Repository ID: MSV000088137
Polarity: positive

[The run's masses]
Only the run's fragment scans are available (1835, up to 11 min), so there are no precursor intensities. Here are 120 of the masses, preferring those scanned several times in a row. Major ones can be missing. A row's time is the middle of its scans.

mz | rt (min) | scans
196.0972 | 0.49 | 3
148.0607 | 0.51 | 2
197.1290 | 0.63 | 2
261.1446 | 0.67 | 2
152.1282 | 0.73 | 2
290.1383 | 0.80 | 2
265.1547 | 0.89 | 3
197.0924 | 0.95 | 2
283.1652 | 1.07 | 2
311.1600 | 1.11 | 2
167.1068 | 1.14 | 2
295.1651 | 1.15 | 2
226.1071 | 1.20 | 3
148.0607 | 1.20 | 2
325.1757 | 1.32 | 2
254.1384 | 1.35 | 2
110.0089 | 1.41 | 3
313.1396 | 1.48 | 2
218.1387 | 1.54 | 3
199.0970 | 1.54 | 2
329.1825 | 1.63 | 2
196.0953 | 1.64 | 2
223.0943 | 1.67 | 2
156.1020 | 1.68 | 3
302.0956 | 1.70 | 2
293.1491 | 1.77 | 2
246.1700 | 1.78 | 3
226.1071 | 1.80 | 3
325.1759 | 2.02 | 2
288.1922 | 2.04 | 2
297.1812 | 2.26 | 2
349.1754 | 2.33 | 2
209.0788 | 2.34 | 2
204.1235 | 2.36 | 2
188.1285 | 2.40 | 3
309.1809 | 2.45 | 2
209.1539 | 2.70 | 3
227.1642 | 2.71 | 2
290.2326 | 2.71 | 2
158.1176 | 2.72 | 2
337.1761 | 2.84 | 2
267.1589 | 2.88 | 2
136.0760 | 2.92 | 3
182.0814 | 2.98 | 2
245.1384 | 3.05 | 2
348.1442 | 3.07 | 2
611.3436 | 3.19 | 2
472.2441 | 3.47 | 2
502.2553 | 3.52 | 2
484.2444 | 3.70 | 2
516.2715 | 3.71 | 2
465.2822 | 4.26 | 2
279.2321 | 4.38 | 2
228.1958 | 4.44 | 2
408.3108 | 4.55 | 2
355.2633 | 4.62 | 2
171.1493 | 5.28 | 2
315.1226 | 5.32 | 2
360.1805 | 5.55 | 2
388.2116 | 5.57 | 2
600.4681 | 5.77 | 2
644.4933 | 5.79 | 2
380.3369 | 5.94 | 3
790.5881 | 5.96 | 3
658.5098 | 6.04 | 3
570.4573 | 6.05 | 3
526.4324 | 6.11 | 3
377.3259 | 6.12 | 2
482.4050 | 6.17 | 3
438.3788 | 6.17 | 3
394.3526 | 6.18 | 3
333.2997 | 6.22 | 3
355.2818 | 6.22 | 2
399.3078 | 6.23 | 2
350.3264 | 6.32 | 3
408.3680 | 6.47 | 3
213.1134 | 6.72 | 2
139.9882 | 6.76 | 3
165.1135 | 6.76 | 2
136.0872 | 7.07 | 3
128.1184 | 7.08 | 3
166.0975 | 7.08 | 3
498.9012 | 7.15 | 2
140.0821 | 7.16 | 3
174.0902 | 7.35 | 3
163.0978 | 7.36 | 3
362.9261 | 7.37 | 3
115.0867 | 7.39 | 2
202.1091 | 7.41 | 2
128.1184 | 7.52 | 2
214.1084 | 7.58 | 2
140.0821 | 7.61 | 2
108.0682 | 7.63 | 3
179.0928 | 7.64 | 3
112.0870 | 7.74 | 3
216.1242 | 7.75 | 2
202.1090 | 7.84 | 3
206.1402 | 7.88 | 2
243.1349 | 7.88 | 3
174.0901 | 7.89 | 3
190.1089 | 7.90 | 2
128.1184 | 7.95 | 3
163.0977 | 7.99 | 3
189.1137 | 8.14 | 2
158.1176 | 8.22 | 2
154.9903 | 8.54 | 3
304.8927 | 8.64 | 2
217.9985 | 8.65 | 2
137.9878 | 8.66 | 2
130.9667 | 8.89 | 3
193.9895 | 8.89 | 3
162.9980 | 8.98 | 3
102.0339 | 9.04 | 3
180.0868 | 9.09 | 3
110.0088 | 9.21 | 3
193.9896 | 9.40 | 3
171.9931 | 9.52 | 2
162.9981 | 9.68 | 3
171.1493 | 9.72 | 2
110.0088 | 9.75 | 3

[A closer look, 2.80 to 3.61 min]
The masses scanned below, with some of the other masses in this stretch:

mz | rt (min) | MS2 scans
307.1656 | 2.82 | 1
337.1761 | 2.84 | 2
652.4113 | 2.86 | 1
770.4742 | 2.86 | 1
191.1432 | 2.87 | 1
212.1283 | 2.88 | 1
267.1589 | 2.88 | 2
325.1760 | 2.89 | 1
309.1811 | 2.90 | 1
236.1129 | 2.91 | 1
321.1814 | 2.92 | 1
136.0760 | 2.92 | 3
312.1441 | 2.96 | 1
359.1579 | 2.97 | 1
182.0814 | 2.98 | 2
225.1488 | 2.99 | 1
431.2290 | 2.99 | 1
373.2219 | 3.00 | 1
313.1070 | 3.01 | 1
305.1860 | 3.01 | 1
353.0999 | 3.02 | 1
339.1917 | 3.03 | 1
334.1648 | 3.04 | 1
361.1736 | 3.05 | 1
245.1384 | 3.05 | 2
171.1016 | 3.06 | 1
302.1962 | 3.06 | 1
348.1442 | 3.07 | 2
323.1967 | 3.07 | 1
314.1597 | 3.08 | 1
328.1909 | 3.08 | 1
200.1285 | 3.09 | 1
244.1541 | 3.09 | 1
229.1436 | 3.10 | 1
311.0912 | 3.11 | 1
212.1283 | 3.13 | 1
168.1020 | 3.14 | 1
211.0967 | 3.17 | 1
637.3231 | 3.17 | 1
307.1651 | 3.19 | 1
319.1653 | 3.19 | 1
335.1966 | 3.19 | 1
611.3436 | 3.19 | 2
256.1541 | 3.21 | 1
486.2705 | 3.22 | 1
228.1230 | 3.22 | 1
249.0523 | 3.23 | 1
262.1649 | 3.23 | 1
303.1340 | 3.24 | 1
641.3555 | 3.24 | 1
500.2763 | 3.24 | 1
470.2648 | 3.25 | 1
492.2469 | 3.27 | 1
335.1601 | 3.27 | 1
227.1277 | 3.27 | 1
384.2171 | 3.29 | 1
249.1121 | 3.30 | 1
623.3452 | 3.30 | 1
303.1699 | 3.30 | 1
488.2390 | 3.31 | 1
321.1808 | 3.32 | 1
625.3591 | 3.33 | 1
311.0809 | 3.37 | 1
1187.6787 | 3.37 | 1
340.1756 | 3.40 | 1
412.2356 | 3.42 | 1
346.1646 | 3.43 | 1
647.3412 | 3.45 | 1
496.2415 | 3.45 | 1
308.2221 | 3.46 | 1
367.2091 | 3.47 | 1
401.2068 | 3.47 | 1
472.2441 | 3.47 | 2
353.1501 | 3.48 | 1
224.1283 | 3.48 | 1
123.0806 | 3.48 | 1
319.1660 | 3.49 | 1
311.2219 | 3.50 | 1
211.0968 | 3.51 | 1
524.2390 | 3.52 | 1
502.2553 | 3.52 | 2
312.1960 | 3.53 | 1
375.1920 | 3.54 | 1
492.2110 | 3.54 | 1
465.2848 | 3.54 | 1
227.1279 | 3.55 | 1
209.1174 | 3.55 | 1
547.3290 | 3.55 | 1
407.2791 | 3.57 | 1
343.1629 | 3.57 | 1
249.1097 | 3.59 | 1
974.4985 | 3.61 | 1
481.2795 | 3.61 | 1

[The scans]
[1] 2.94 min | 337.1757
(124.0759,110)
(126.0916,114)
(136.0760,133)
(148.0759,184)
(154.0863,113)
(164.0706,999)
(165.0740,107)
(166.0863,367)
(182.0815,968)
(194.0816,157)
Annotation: Likely formula C17H24N2O5 ([M+H]+, ion C17H25N2O5+).

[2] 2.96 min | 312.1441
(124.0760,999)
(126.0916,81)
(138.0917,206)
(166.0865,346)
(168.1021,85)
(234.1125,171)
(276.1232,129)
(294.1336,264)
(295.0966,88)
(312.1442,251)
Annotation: Ion formula C15H22NO6+; adduct and structure open.

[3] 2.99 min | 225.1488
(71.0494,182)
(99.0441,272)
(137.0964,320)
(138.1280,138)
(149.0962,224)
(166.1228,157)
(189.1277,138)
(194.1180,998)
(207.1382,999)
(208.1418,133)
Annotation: Likely formula C13H20O3 ([M+H]+, ion C13H21O3+).

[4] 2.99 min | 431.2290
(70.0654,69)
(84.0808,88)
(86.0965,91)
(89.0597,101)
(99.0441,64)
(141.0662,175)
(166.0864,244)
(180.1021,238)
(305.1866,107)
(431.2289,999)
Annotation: Best ion formula, uncertain: C22H31N4O5+.

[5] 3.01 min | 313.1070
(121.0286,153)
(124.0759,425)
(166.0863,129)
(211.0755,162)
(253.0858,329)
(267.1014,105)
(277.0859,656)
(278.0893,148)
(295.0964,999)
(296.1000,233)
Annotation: Likely formula C18H16O5 ([M+H]+, ion C18H17O5+).

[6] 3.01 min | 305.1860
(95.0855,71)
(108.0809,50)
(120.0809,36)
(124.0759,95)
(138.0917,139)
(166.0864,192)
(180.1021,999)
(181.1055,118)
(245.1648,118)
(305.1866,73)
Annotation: Ion formula C17H25N2O3+; adduct and structure open.

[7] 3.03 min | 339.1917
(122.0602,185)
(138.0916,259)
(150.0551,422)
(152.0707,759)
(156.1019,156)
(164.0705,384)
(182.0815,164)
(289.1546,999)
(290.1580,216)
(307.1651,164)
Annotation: Formula only (level 4): C17H26N2O5, [M+H]+.

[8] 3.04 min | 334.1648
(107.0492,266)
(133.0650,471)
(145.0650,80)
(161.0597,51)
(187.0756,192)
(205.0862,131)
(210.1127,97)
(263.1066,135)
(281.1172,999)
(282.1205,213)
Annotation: Likely formula C18H20O5 ([M+NH4]+, ion C18H24NO5+).

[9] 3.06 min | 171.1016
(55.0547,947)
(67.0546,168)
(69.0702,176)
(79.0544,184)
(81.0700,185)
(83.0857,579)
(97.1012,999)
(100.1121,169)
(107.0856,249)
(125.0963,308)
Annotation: Ion formula C9H15O3+; adduct and structure open. Likely class: Lactones.

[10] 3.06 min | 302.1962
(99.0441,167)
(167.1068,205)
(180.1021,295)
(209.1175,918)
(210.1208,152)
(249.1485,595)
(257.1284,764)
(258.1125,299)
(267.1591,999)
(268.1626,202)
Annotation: Likely formula C15H24O5 ([M+NH4]+, ion C15H28NO5+).

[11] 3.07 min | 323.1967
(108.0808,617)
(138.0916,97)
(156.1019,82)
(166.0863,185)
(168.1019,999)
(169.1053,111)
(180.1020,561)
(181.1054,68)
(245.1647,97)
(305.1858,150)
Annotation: Best ion formula, uncertain: C17H27N2O4+.

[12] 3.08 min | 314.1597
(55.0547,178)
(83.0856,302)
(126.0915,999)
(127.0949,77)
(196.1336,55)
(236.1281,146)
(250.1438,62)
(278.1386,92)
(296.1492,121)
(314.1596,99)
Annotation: Ion formula C15H24NO6+; adduct and structure open. Likely class: Carboxylic acids and derivatives.

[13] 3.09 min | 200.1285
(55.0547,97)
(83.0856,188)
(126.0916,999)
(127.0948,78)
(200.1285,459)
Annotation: Likely formula C10H17NO3 ([M+H]+, ion C10H18NO3+).

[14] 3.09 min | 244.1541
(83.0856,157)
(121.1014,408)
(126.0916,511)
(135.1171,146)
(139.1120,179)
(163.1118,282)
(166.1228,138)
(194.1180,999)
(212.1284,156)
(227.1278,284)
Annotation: Ion formula C12H22NO4+; adduct and structure open.

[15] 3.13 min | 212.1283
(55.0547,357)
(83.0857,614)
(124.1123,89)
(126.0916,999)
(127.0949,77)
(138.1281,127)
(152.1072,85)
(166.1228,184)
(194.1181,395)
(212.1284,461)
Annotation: Ion formula C11H18NO3+; adduct and structure open.

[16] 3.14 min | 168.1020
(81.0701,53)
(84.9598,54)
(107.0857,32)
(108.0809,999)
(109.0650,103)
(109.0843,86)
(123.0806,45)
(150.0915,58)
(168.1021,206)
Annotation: Likely formula C9H13NO2 ([M+H]+, ion C9H14NO2+).

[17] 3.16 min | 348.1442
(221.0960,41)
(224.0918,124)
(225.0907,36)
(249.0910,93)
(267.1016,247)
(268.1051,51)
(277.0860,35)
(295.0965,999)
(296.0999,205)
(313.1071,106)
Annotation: Likely formula C18H18O6 ([M+NH4]+, ion C18H22NO6+).

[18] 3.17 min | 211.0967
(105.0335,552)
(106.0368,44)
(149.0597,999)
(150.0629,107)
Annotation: Likely formula C11H14O4 ([M+H]+, ion C11H15O4+). Likely class: Benzene and substituted derivatives.
Chance of each structure for C11H14O4 [M+H]+:
- 2-(2-Hydroxyethoxy)ethyl benzoate, O=C(OCCOCCO)c1ccccc1 (54%)
- other (46%)

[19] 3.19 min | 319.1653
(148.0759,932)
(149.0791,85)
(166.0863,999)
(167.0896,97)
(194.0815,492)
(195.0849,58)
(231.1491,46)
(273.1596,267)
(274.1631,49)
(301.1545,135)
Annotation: Likely formula C17H22N2O4 ([M+H]+, ion C17H23N2O4+).

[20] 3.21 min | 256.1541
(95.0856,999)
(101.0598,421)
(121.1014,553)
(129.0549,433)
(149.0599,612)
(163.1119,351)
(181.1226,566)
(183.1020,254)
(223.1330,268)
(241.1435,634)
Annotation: Best ion formula, uncertain: C13H22NO4+.

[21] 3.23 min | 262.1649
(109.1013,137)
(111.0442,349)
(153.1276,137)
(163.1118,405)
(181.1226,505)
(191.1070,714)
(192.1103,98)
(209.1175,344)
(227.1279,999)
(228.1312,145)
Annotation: Likely formula C12H20O5 ([M+NH4]+, ion C12H24NO5+).

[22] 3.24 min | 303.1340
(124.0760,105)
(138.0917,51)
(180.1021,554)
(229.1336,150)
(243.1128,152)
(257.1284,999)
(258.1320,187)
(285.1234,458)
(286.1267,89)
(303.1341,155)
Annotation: Ion formula C16H19N2O4+; adduct and structure open.

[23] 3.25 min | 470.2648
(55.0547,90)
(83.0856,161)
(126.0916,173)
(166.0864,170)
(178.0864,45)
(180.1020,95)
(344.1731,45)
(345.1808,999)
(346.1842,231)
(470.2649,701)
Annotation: Ion formula C26H36N3O5+; adduct and structure open. Possibly formed in the source.

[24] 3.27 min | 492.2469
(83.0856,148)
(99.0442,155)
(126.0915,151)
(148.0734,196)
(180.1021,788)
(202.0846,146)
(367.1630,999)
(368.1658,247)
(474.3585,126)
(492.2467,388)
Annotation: By mass alone: 126.0915 C7H12NO+, 99.0442 C5H7O2+, 83.0856 C6H11+.

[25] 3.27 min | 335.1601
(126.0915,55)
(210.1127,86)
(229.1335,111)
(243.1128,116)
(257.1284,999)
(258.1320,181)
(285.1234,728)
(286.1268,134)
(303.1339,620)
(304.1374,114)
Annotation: Likely formula C17H22N2O5 ([M+H]+, ion C17H23N2O5+).

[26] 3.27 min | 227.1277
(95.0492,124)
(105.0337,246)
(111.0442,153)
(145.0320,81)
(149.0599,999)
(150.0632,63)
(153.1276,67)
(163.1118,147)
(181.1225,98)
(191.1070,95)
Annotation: Ion formula C12H19O4+; adduct and structure open. Possibly formed in the source.

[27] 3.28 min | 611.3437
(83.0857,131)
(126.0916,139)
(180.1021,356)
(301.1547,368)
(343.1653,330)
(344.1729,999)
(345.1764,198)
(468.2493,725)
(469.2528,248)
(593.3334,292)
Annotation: Likely formula C33H46N4O7 ([M+H]+, ion C33H47N4O7+). Likely class: Tetrapyrroles and derivatives.

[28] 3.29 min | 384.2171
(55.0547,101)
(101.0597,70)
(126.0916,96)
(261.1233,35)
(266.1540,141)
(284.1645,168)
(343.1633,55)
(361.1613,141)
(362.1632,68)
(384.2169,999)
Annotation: [M+H]+ of C23H29NO4; best candidate, uncertain: CC(CC(Cc1ccc(-c2ccccc2)cc1)NC(=O)OC(C)(C)C)C(=O)O.
Chance of each structure for C23H29NO4 [M+H]+:
- CC(CC(Cc1ccc(-c2ccccc2)cc1)NC(=O)OC(C)(C)C)C(=O)O (52%)
- other (48%)

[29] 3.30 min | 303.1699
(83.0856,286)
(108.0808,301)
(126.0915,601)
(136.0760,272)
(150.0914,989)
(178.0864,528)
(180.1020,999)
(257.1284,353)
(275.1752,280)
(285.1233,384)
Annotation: Ion formula C17H23N2O3+; adduct and structure open.

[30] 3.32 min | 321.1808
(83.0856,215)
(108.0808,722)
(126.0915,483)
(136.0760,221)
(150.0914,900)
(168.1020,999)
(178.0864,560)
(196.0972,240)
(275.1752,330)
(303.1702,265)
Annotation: Ion formula C17H25N2O4+; adduct and structure open.

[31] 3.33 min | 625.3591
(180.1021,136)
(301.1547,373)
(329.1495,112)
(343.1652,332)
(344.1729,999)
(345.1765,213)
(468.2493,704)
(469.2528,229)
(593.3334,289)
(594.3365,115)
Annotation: Likely formula C34H48N4O7 ([M+H]+, ion C34H49N4O7+). Likely class: Tetrapyrroles and derivatives.

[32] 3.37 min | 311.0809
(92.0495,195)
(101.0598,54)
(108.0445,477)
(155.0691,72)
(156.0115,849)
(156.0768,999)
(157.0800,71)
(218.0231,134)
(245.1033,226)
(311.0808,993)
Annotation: Sulfadimethoxine, C12H14N4O4S, [M+H]+, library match (level 2). SMILES COc1cc(NS(=O)(=O)c2ccc(N)cc2)nc(OC)n1 Ambiguous: Sulfadoxine (COc1ncnc(NS(=O)(=O)c2ccc(N)cc2)c1OC) fits too. Belongs to Benzenoids / Benzene and substituted derivatives.

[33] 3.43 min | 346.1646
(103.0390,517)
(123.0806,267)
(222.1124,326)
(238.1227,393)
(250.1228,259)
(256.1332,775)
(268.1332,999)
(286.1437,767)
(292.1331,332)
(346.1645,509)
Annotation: Likely formula C19H23NO5 ([M+H]+, ion C19H24NO5+).

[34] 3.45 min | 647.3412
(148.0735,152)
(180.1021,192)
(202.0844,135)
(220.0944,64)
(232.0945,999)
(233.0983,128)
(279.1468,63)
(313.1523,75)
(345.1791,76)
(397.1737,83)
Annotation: Likely formula C34H48N4O7 ([M+Na]+, ion C34H48N4NaO7+). Another ion of the same compound would help confirm this.

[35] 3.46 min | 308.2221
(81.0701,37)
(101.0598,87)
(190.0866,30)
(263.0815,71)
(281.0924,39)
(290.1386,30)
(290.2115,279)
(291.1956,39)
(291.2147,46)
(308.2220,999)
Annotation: Ion formula C18H30NO3+; adduct and structure open.

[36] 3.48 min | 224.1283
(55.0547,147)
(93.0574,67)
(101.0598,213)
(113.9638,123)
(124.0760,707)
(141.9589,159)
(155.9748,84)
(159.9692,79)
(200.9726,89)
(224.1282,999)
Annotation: Ion formula C12H18NO3+; adduct and structure open.

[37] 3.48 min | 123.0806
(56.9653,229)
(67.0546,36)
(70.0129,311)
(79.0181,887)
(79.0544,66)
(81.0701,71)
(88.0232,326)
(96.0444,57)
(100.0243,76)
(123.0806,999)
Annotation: Likely formula C8H10O ([M+H]+, ion C8H11O+).

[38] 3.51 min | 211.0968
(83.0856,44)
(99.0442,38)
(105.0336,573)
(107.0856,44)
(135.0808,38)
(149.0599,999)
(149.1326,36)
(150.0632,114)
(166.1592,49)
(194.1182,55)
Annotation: Likely formula C11H14O4 ([M+H]+, ion C11H15O4+). Likely class: Benzene and substituted derivatives.
Chance of each structure for C11H14O4 [M+H]+:
- 2-(2-Hydroxyethoxy)ethyl benzoate, O=C(OCCOCCO)c1ccccc1 (52%)
- other (48%)

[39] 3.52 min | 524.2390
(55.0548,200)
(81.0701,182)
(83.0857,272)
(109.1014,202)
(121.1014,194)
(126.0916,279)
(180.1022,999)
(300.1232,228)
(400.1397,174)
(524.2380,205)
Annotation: By mass alone: 126.0916 C7H12NO+, 121.1014 C9H13+, 109.1014 C8H13+, 83.0857 C6H11+, 55.0548 C4H7+. Candidate ion formulas, none certain: C28H34N3O7+, score 0.43.

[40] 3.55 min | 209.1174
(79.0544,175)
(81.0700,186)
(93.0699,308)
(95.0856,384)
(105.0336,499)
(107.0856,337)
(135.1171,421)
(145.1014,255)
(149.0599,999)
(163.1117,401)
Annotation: Ion formula C12H17O3+; adduct and structure open.

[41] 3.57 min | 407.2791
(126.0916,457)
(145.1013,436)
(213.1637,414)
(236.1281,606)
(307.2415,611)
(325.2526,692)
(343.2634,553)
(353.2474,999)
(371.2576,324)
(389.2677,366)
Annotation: Likely formula C24H38O5 ([M+H]+, ion C24H39O5+). Likely class: Steroids and steroid derivatives.
Chance of each structure for C24H38O5 [M+H]+:
- 3-alpha-7-beta-12-keto, CC(CCC(=O)O)C1CCC2C3C(O)CC4CC(O)CCC4(C)C3CC(=O)C12C (14%)
- CC(CCC(=O)O)C1CCC2C3CCC4CC(O)CCC4(C)C3C(O)C(=O)C12C (11%)
- 3alpha,9alpha-Dihydroxy-11-oxo-5beta-cholan-24-oic Acid, CC(CCC(=O)O)C1CCC2C3CCC4CC(O)CCC4(C)C3(O)C(=O)CC12C (5%)
- CC(CCC(=O)O)C1CC(=O)C2C3CCC4CC(O)CCC4(C)C3CC(O)C12C (3%)
- other (67%)

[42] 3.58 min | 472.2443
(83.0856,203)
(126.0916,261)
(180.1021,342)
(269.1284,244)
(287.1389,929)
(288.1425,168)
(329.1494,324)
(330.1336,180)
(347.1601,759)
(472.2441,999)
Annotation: Likely formula C25H33N3O6 ([M+H]+, ion C25H34N3O6+). Likely class: Tetrapyrroles and derivatives.

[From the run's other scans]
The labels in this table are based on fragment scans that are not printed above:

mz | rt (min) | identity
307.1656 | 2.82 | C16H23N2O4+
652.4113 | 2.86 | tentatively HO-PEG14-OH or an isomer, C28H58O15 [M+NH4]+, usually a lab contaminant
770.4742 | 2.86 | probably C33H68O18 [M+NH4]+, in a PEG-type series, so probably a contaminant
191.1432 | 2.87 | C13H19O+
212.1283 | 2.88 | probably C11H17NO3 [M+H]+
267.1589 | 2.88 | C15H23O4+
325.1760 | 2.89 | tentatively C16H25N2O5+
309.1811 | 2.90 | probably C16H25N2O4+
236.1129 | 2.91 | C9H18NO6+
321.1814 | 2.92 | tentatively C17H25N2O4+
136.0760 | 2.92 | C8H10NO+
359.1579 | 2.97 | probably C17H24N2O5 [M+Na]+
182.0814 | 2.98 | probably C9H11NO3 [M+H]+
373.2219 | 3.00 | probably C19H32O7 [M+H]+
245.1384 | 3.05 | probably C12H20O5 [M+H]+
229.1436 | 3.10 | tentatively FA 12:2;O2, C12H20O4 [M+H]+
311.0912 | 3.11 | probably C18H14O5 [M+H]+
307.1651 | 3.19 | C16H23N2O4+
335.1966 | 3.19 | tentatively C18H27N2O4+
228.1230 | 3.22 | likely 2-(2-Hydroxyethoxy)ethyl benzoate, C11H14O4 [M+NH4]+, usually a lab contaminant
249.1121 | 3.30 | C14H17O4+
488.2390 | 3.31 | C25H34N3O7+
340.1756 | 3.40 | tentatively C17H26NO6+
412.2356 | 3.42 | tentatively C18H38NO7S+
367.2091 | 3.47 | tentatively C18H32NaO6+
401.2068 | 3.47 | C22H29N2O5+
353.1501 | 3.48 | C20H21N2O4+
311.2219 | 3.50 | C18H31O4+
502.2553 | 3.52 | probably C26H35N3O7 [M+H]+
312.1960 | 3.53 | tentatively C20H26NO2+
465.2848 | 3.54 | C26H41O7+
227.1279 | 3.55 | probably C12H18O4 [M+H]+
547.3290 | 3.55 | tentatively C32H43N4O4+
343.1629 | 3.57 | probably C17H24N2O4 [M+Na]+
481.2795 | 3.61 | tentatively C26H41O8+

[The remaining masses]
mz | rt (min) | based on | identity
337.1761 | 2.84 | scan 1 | probably C17H24N2O5 [M+H]+
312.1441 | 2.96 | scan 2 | C15H22NO6+
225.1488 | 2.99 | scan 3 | probably C13H20O3 [M+H]+
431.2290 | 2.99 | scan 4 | tentatively C22H31N4O5+
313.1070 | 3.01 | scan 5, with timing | probably [M+H-H2O]+ of the molecule that gives 348.1442 (C18H18O6)
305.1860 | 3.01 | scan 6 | C17H25N2O3+
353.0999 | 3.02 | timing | probably [M+Na]+ of the molecule that gives 348.1442 (C18H18O6)
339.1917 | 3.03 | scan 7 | probably C17H26N2O5 [M+H]+
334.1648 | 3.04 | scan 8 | probably C18H20O5 [M+NH4]+
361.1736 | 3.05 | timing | probably [M+Na]+ of the molecule that gives 339.1917 (C17H26N2O5)
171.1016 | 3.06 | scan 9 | C9H15O3+
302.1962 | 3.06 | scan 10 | probably C15H24O5 [M+NH4]+
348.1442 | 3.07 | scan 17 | probably C18H18O6 [M+NH4]+
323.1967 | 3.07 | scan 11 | tentatively C17H27N2O4+
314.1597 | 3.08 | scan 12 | C15H24NO6+
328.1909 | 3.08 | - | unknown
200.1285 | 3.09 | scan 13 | probably C10H17NO3 [M+H]+
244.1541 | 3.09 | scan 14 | C12H22NO4+
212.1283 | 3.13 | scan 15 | C11H18NO3+
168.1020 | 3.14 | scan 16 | probably C9H13NO2 [M+H]+
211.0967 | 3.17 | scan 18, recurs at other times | probably C11H14O4 [M+H]+ (perhaps background, or a peak's tail)
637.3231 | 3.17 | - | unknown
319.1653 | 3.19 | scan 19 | probably C17H22N2O4 [M+H]+
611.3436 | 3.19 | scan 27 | probably C33H46N4O7 [M+H]+
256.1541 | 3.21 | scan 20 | tentatively C13H22NO4+
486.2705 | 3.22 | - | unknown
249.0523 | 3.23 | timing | probably [M+K]+ of the molecule that gives 228.1230 (likely 2-(2-Hydroxyethoxy)ethyl benzoate), usually a lab contaminant
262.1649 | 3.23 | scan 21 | probably C12H20O5 [M+NH4]+
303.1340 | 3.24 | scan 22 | C16H19N2O4+
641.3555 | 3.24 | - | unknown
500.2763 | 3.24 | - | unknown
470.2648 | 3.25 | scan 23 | probably C26H36N3O5+
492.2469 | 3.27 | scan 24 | unknown
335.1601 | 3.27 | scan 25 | probably C17H22N2O5 [M+H]+
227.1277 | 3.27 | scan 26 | C12H19O4+
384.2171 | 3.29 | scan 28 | tentatively CC(CC(Cc1ccc(-c2ccccc2)cc1)NC(=O)OC(C)(C)C)C(=O)O, C23H29NO4 [M+H]+
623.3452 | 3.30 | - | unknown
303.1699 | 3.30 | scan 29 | C17H23N2O3+
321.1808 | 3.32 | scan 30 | C17H25N2O4+
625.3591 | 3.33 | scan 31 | probably C34H48N4O7 [M+H]+
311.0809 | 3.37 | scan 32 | putatively Sulfadimethoxine or an isomer, C12H14N4O4S [M+H]+, often an added standard
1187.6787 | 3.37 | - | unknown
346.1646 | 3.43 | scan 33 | probably C19H23NO5 [M+H]+
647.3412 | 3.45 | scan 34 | probably C34H48N4O7 [M+Na]+
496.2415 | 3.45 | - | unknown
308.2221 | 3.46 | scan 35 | C18H30NO3+
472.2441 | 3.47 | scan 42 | probably C25H33N3O6 [M+H]+
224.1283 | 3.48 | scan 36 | C12H18NO3+
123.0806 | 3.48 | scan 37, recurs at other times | probably C8H10O [M+H]+ (perhaps background, or a peak's tail)
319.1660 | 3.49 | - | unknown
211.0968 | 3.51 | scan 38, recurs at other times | probably C11H14O4 [M+H]+ (perhaps background, or a peak's tail)
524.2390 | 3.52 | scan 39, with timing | probably [M+Na]+ of the molecule that gives 502.2553 (C26H35N3O7)
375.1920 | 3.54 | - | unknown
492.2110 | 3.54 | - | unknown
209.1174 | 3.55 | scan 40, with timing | probably [M+H-H2O]+ of the molecule that gives 227.1279 (C12H18O4)
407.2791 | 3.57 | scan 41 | probably C24H38O5 [M+H]+
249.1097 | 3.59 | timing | probably [M+Na]+ of the molecule that gives 227.1279 (C12H18O4)
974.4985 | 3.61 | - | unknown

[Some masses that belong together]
- At 3.03 min, 2 masses probably come from one molecule, C17H26N2O5: 339.1917 [M+H]+ and 361.1736 [M+Na]+.
- At 3.07 min, 3 masses probably come from one molecule, C18H18O6: 348.1442 [M+NH4]+, 353.0999 [M+Na]+ and 313.1070 [M+H-H2O]+.
- At 3.22 min, 2 masses probably come from one molecule, likely 2-(2-Hydroxyethoxy)ethyl benzoate (C11H14O4), usually a lab contaminant: 228.1230 [M+NH4]+ and 249.0523 [M+K]+.
- At 3.52 min, 2 masses probably come from one molecule, C26H35N3O7: 502.2553 [M+H]+ and 524.2390 [M+Na]+.
- At 3.55 min, 3 masses probably come from one molecule, C12H18O4: 227.1279 [M+H]+, 249.1097 [M+Na]+ and 209.1174 [M+H-H2O]+.